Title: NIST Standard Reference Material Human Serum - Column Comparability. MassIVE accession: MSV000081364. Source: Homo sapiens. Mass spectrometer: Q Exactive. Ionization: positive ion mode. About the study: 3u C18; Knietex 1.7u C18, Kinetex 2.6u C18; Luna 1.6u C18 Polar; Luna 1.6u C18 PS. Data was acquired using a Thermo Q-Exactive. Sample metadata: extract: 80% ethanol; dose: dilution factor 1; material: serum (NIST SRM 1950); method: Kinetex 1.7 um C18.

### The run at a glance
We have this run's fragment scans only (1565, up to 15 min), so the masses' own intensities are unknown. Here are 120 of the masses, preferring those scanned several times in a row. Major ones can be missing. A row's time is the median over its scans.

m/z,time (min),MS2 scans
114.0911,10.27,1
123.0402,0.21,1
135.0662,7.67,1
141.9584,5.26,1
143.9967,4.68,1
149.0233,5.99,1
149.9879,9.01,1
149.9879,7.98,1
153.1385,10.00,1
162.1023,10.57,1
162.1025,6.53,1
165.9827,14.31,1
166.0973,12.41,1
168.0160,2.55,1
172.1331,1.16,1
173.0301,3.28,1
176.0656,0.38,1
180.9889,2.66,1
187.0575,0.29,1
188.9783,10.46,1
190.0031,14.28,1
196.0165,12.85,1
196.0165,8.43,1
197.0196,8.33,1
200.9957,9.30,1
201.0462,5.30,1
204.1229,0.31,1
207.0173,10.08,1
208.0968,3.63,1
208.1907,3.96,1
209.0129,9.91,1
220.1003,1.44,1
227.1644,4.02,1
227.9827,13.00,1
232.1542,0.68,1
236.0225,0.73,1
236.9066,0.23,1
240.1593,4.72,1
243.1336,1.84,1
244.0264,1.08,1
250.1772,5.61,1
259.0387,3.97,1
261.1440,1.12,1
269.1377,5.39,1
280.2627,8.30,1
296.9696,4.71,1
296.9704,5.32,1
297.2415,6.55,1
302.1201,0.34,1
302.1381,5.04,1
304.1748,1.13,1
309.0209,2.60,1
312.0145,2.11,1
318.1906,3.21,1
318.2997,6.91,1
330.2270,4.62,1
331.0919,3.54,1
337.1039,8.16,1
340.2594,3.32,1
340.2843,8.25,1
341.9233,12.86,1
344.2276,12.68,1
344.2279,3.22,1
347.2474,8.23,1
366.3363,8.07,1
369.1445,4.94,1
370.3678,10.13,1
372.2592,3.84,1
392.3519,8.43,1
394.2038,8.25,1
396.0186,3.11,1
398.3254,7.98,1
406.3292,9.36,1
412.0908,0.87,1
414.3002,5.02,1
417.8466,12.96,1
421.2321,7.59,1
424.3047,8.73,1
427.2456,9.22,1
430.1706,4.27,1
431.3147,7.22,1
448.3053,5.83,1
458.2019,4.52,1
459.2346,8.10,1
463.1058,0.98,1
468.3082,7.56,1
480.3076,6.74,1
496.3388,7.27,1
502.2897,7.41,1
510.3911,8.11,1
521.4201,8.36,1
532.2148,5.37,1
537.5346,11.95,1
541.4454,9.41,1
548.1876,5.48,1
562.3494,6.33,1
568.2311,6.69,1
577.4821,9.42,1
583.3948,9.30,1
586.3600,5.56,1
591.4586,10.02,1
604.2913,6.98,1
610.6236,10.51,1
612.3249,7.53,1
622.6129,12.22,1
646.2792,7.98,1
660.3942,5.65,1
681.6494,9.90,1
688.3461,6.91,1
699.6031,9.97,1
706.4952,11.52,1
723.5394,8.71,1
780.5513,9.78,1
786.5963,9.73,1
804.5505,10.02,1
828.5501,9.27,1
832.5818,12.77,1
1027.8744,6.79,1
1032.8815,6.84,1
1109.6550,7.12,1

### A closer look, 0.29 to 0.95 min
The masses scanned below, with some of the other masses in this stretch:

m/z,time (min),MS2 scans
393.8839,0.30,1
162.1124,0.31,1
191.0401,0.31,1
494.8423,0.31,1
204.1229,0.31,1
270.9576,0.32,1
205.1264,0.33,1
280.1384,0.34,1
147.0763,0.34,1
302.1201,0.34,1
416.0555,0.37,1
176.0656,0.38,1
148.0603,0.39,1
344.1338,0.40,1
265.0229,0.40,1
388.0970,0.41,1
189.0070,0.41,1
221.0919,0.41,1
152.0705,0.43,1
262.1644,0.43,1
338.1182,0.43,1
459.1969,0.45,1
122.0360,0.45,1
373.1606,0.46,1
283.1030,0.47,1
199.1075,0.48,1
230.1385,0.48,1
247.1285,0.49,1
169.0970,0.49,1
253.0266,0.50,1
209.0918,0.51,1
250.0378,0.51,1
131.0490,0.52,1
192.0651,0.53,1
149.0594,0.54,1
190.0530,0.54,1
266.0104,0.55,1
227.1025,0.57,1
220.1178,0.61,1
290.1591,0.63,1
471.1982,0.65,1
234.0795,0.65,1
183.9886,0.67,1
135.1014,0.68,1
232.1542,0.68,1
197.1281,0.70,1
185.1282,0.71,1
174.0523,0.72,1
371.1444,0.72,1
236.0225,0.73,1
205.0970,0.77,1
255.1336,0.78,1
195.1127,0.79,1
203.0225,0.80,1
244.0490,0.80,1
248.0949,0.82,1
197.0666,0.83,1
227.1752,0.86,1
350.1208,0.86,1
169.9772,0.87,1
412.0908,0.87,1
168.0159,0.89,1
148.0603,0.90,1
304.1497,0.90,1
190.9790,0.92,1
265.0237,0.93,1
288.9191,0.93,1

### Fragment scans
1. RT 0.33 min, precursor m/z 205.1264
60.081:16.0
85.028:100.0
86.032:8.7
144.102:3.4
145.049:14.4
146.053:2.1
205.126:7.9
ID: Composition C9H18NO4+; not identified further. Class: Carboxylic acids and derivatives. What was isolated is the M+1 isotope of that ion.

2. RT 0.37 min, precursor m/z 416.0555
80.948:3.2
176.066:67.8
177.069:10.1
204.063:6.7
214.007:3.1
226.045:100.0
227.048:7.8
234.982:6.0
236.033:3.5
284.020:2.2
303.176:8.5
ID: Candidate ion formulas, none certain: C15H15FN3O8S+ 0.20.

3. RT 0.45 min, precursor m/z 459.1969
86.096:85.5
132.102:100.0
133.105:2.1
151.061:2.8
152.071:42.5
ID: Candidate ion formulas, none certain: C20H31N2O10+ 0.54. Under C20H31N2O10+: assigned product ions: 152.071 C8H10NO2+, 132.102 C6H14NO2+, 86.096 C5H12N+.

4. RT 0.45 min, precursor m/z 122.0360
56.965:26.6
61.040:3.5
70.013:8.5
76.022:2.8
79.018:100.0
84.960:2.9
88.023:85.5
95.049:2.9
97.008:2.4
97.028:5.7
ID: By mass alone: 79.018 C5H3O+.

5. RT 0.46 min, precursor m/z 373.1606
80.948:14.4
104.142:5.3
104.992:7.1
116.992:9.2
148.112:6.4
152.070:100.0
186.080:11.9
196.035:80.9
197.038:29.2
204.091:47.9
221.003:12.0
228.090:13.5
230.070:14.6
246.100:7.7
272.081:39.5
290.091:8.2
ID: By mass alone: 152.070 C8H10NO2+, 148.112 C10H14N+.

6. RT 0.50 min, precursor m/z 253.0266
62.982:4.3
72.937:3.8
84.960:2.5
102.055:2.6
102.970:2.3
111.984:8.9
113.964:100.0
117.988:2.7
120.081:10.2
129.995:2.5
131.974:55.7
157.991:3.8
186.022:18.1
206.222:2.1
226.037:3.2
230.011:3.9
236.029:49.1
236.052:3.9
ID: Likely inorganic or metal-containing ion.

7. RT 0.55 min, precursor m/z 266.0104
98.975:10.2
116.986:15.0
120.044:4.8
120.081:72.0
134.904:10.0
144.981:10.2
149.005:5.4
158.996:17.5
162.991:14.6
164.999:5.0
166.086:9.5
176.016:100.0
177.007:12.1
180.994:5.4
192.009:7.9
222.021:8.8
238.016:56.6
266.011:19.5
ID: Losses from the precursor: CO to 238.016.

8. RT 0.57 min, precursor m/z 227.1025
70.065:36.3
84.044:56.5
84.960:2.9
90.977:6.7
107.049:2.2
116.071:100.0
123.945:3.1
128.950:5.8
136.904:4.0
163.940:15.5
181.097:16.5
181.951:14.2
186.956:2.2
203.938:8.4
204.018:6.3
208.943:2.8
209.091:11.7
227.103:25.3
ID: [M+H]+ of C10H14N2O4; a weak lead is PyroGlu-Pro, O=C1CCC(C(=O)N2CCCC2C(=O)O)N1 or something close to it.
Fragment ions: 227.103 C10H15N2O4+ (precursor) | 209.091 C10H13N2O3+ (loss of H2O) | 181.097 C9H13N2O2+ (loss of CH2O2) | 116.071 C5H10NO2+ (loss of C5H5NO2) | 84.044 C4H6NO+ (loss of C6H9NO3) | 70.065 C4H8N+ (loss of C6H7NO4)

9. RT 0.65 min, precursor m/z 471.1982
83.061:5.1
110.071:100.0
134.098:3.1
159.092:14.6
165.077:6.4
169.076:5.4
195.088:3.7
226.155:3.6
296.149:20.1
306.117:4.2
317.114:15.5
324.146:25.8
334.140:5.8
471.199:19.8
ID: [M+H]+ of C22H26N6O6; probably NC(Cc1cnc[nH]1)C(=O)NC(Cc1c[nH]c2ccccc12)C(=O)NC(CCC(=O)O)C(=O)O or a near isomer. Class: Polypeptides.
Fragment ions: 471.199 C22H27N6O6+ (precursor) | 334.140 C16H20N3O5+ (loss of C6H7N3O) | 324.146 C17H18N5O2+ (loss of C5H9NO4) | 317.114 C16H17N2O5+ (loss of C6H10N4O) | 169.076 C11H9N2+ | 165.077 C7H9N4O+ | 159.092 C10H11N2+ | 110.071 C5H8N3+ | 83.061 C4H7N2+

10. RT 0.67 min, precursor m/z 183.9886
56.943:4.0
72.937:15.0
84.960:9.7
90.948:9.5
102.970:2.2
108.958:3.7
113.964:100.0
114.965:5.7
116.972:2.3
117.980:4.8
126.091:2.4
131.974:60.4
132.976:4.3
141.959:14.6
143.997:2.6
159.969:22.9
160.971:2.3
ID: Likely inorganic or metal-containing ion.

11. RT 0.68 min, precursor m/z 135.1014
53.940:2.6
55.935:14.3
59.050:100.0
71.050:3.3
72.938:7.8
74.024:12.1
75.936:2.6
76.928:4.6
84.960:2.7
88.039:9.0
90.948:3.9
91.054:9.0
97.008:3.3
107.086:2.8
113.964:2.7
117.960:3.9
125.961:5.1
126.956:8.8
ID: Likely formula C6H14O3 ([M+H]+, ion C6H15O3+).
Fragment ions: 59.050 C3H7O+ (loss of C3H8O2)
Structure candidates for C6H14O3 [M+H]+, most likely first: 0.16 Diglyme, COCCOCCOC | 0.11 poly(propylene glycol) macromolecule, CC(O)COC(C)CO | 0.07 1,1'-oxydi-2-propanol, CC(O)COCC(C)O | 0.05 2-(1-hydroxypropan-2-yloxy)propan-1-ol, CC(CO)OC(C)CO | 0.04 1-methoxy-1-(1-methoxyethoxy)ethane, COC(C)OC(C)OC | 0.57 something else

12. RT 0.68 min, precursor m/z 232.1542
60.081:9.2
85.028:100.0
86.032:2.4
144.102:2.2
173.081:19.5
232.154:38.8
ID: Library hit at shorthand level: CAR 4:0 | C11H21NO4 | [M+H]+. The spectrum gives chain length, not branching or attachment site.
Fragment ions: 232.154 C11H22NO4+ (precursor) | 173.081 C8H13O4+ (loss of C3H9N) | 144.102 C7H14NO2+ (loss of C4H8O2) | 85.028 C4H5O2+ (loss of C7H17NO2) | 60.081 C3H10N+ (loss of C8H12O4)

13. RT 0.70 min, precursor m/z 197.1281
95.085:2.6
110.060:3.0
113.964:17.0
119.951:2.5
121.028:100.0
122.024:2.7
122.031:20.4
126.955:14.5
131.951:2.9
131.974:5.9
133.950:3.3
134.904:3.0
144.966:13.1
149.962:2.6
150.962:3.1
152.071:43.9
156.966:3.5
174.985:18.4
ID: Ion formula probably C10H17N2O2+. This scan alone may not settle the call. Much of the strong signal is not assigned to this ion.

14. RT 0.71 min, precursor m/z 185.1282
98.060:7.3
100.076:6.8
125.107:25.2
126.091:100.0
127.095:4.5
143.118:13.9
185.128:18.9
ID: Likely formula C9H16N2O2 ([M+H]+, ion C9H17N2O2+).
Fragment ions: 185.128 C9H17N2O2+ (precursor) | 143.118 C7H15N2O+ (loss of C2H2O) | 126.091 C7H12NO+ (loss of C2H5NO) | 125.107 C7H13N2+ (loss of C2H4O2) | 100.076 C5H10NO+ (loss of C4H7NO) | 98.060 C5H8NO+ (loss of C4H9NO)
Structure candidates for C9H16N2O2 [M+H]+, most likely first: 0.44 N-[3-(2-oxopyrrolidin-1-yl)propyl]acetamide, CC(=O)NCCCN1CCCC1=O | 0.56 something else

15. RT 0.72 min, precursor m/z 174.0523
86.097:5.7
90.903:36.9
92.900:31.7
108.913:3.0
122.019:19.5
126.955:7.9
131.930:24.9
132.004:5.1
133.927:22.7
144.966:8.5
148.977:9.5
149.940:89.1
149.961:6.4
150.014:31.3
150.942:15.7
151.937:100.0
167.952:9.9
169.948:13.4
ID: Ion formula probably C8H9NNaO2+. Another ion of the same compound would help confirm this. Much of the strong signal is not assigned to this ion.

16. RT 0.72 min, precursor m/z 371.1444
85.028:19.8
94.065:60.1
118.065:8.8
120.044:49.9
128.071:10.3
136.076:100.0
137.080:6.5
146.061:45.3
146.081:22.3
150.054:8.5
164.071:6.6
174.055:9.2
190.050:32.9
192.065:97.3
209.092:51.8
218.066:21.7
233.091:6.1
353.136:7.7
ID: Likely formula C16H22N2O8 ([M+H]+, ion C16H23N2O8+).
Fragment ions: 353.136 C16H21N2O7+ (loss of H2O) | 233.091 C12H13N2O3+ (loss of C4H10O5) | 218.066 C8H12NO6+ (loss of C8H11NO2) | 209.092 C10H13N2O3+ (loss of C6H10O5) | 192.065 C10H10NO3+ (loss of C6H13NO5) | 190.050 C10H8NO3+ (loss of C6H15NO5) | 174.055 C10H8NO2+ (loss of C6H15NO6) | 164.071 C9H10NO2+ | 150.054 C8H8NO2+ | 146.081 C6H12NO3+ | 146.061 C9H8NO+ | 136.076 C8H10NO+ | 128.071 C6H10NO2+ | 120.044 C7H6NO+ | 118.065 C8H8N+ | 94.065 C6H8N+ | 85.028 C4H5O2+
Structure candidates for C16H22N2O8 [M+H]+, most likely first: 0.19 NC(CC(=O)c1ccccc1NC1OC(CO)C(O)C(O)C1O)C(=O)O | 0.09 Nc1ccccc1C(=O)CC(NC1OC(CO)C(O)C(O)C1O)C(=O)O (in silico) | 0.03 Nc1ccccc1C(=O)CC(NCC(=O)C(O)C(O)C(O)CO)C(=O)O (in silico) | 0.69 something else

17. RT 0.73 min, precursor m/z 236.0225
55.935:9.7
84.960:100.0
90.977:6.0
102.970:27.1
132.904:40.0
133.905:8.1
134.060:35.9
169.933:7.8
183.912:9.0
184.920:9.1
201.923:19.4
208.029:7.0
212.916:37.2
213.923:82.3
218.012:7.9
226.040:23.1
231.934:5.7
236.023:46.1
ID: Likely inorganic or metal-containing ion.

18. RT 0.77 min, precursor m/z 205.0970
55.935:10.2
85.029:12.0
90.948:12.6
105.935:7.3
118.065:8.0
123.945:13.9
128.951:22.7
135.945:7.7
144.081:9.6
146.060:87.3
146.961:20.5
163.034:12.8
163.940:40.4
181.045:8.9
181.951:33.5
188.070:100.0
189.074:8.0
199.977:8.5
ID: Likely Tryptophan, NC(Cc1c[nH]c2ccccc12)C(=O)O (C11H12N2O2, [M+H]+). This scan alone may not settle the call.
Fragment ions: 188.070 C11H10NO2+ (loss of NH3) | 146.060 C9H8NO+ (loss of C2H5NO) | 144.081 C10H10N+ (loss of CH3NO2) | 118.065 C8H8N+ from *c1c[nH]c2ccccc12 | 85.029 C4H5O2+ (loss of C7H8N2)
Structure candidates for C11H12N2O2 [M+H]+, most likely first: 0.79 Tryptophan, NC(Cc1c[nH]c2ccccc12)C(=O)O | 0.21 something else

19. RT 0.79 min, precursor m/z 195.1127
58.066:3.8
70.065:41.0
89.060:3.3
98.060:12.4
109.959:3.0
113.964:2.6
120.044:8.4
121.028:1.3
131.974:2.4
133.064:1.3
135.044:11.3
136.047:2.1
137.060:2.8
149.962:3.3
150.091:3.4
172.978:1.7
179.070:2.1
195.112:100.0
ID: Likely formula C10H14N2O2 ([M+H]+, ion C10H15N2O2+).
Fragment ions: 195.112 C10H15N2O2+ (precursor) | 150.091 C9H12NO+ (loss of CH3NO) | 137.060 C8H9O2+ (loss of C2H6N2) | 135.044 C8H7O2+ (loss of C2H8N2) | 120.044 C7H6NO+ (loss of C3H9NO) | 98.060 C5H8NO+ (loss of C5H7NO) | 70.065 C4H8N+ (loss of C6H7NO2) | 58.066 C3H8N+ (loss of C7H7NO2)
Structure candidates for C10H14N2O2 [M+H]+, most likely first: 0.53 O=C1C2CCCN2C(=O)C2CCCN12 | 0.03 C=CCC1NC(=O)C2CCCN2C1=O | 0.44 something else

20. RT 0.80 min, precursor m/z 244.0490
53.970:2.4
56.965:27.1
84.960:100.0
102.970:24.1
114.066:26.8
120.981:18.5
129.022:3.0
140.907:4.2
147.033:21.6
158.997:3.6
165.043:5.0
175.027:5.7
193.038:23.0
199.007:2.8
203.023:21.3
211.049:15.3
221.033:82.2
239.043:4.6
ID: Reads as calcium adduct ion (CaC8H14NO5+).

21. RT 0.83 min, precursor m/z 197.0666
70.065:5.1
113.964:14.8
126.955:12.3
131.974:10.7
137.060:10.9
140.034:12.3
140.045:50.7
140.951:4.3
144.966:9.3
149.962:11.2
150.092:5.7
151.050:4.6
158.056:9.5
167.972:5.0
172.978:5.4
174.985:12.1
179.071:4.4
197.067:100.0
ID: Likely formula C7H8N4O3 ([M+H]+, ion C7H9N4O3+).

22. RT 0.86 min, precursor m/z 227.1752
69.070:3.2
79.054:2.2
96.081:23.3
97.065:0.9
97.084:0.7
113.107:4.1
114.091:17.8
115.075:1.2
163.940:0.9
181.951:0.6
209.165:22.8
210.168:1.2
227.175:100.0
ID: Composition C12H23N2O2+; not identified further.
Fragment ions: 227.175 C12H23N2O2+ (precursor) | 209.165 C12H21N2O+ (loss of H2O) | 115.075 C6H11O2+ (loss of C6H12N2) | 114.091 C6H12NO+ (loss of C6H11NO) | 113.107 C6H13N2+ (loss of C6H10O2) | 96.081 C6H10N+ (loss of C6H13NO2) | 79.054 C6H7+ (loss of C6H16N2O2) | 69.070 C5H9+ (loss of C7H14N2O2)

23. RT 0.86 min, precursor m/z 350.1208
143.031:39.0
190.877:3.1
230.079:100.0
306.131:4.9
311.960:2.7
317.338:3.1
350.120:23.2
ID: Likely formula C15H21NO7 ([M+Na]+, ion C15H21NNaO7+). Class: Carboxylic acids and derivatives.
Fragment ions: 350.120 C15H21NNaO7+ (precursor) | 306.131 C14H21NNaO5+ (loss of CO2) | 230.079 C11H13NNaO3+ (loss of C4H8O4) | 143.031 C4H8NaO4+
Structure candidates for C15H21NO7 [M+Na]+, most likely first: 0.15 O=CC(NC(Cc1ccccc1)C(=O)O)C(O)C(O)C(O)CO | 0.85 something else

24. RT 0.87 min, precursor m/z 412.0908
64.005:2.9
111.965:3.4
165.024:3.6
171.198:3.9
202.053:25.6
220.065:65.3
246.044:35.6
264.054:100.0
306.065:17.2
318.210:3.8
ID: Candidate ion formulas, none certain: C14H22NO11S+ 0.54. Under C14H22NO11S+: assigned ions: 306.065 C11H16NO7S+, 264.054 C9H14NO6S+, 246.044 C9H12NO5S+, 220.065 C8H14NO4S+, 202.053 C8H12NO3S+.

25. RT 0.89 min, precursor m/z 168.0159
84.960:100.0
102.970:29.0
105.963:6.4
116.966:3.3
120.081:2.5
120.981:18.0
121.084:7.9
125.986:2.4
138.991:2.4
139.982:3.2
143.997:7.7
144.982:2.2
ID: Likely inorganic or metal-containing ion.

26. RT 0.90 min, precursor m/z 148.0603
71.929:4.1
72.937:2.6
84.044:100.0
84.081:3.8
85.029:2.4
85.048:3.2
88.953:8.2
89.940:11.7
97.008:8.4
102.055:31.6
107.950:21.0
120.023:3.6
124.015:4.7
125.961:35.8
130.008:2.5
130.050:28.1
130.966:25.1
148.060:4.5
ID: Losses from the precursor: H2O to 130.050, CH2O2 to 102.055, CH2O2 + H2O to 84.044. By mass alone: 130.050 C5H8NO3+, 102.055 C4H8NO2+, 84.044 C4H6NO+. Possible markers: 84.044 (glutamate or glutamine fragment).

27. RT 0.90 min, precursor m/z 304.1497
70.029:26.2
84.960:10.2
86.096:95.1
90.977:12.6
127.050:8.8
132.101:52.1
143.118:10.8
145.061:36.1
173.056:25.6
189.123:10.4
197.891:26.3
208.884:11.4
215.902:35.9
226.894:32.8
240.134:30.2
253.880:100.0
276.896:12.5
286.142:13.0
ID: Likely formula C12H21N3O6 ([M+H]+, ion C12H22N3O6+).
Fragment ions: 240.134 C11H18N3O3+ (loss of CH2O2 + H2O) | 189.123 C8H17N2O3+ (loss of C4H5NO3) | 173.056 C6H9N2O4+ (loss of C6H13NO2) | 145.061 C5H9N2O3+ (loss of C7H13NO3) | 143.118 C7H15N2O+ (loss of C5H7NO5) | 132.101 C6H14NO2+ (loss of C6H8N2O4) | 127.050 C5H7N2O2+ (loss of C7H15NO4) | 86.096 C5H12N+ | 70.029 C3H4NO+
Structure candidates for C12H21N3O6 [M+H]+, most likely first: 0.18 Asp-Gly-Leu, CC(C)CC(NC(=O)CNC(=O)C(N)CC(=O)O)C(=O)O | 0.07 Asp-Gly-Ile, CCC(C)C(NC(=O)CNC(=O)C(N)CC(=O)O)C(=O)O | 0.75 something else

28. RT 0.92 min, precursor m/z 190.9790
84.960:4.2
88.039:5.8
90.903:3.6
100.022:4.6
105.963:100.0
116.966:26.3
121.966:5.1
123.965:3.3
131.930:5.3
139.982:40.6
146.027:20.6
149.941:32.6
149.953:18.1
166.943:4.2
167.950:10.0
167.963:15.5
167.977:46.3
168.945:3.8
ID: Likely inorganic or metal-containing ion.

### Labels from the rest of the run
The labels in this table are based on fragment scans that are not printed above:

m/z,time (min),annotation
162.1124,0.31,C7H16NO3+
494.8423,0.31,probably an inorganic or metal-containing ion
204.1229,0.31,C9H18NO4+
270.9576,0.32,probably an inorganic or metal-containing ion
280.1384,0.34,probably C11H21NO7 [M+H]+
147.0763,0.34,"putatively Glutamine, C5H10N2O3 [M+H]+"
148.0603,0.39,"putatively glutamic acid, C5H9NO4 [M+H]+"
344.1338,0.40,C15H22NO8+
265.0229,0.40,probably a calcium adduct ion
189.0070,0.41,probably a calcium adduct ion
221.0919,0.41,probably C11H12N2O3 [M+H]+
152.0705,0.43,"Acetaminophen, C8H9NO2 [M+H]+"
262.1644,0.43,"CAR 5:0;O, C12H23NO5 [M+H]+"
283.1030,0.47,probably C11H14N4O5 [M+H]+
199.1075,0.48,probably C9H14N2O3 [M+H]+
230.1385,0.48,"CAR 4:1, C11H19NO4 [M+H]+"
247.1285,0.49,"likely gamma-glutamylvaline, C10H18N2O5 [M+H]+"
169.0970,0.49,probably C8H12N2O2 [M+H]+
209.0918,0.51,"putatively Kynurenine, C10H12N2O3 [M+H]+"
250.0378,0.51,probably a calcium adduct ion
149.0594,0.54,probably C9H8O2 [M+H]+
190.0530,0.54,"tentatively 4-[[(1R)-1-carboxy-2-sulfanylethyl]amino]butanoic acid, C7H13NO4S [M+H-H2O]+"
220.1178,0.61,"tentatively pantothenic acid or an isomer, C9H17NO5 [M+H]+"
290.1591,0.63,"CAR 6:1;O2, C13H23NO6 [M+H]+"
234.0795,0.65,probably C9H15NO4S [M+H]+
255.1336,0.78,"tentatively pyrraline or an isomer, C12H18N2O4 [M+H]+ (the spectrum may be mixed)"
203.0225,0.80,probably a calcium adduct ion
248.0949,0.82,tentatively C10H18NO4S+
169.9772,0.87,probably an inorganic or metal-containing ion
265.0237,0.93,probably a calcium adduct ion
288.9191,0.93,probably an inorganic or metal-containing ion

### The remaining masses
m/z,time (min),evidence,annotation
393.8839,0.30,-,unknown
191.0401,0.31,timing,probably [M+2Na-H]+ of the molecule that gives 147.0763 (putatively Glutamine)
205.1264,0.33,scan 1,perhaps an isotope peak of C9H18NO4+
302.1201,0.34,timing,probably [M+Na]+ of the molecule that gives 280.1384 (C11H21NO7)
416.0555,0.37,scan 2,unknown
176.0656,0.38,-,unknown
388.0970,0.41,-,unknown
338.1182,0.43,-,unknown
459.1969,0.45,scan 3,unknown
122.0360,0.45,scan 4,unknown
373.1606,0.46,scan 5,unknown
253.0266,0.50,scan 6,probably an inorganic or metal-containing ion
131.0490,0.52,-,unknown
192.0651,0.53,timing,probably [M+H-NH3]+ of the molecule that gives 209.0918 (putatively Kynurenine)
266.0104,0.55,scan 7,unknown
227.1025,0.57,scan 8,"tentatively PyroGlu-Pro or an isomer, C10H14N2O4 [M+H]+"
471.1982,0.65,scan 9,"likely NC(Cc1cnc[nH]1)C(=O)NC(Cc1c[nH]c2ccccc12)C(=O)NC(CCC(=O)O)C(=O)O or an isomer, C22H26N6O6 [M+H]+"
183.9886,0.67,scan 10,probably an inorganic or metal-containing ion
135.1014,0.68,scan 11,probably C6H14O3 [M+H]+
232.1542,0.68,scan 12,"putatively CAR 4:0, C11H21NO4 [M+H]+"
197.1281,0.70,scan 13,tentatively C10H17N2O2+ (the spectrum may be mixed)
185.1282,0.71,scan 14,probably C9H16N2O2 [M+H]+
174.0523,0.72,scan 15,tentatively C8H9NNaO2+ (the spectrum may be mixed)
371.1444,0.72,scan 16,probably C16H22N2O8 [M+H]+
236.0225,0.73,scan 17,probably an inorganic or metal-containing ion
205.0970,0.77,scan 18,"likely Tryptophan, C11H12N2O2 [M+H]+"
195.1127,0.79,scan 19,probably C10H14N2O2 [M+H]+
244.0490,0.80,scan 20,probably a calcium adduct ion
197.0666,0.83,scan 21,probably C7H8N4O3 [M+H]+
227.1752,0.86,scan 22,C12H23N2O2+
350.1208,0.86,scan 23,probably C15H21NO7 [M+Na]+
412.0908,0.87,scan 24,unknown
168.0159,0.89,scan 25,probably an inorganic or metal-containing ion
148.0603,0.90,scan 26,unknown
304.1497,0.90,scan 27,probably C12H21N3O6 [M+H]+
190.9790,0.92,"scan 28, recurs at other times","probably an inorganic or metal-containing ion (perhaps background, or a peak's tail)"

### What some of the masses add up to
- At 0.34 min, 2 masses probably come from one molecule, C11H21NO7: 280.1384 [M+H]+ and 302.1201 [M+Na]+.
- At 0.34 min, 2 masses probably come from one molecule, putatively Glutamine (C5H10N2O3): 147.0763 [M+H]+ and 191.0401 [M+2Na-H]+.
- At 0.51 min, 2 masses probably come from one molecule, putatively Kynurenine (C10H12N2O3): 209.0918 [M+H]+ and 192.0651 [M+H-NH3]+.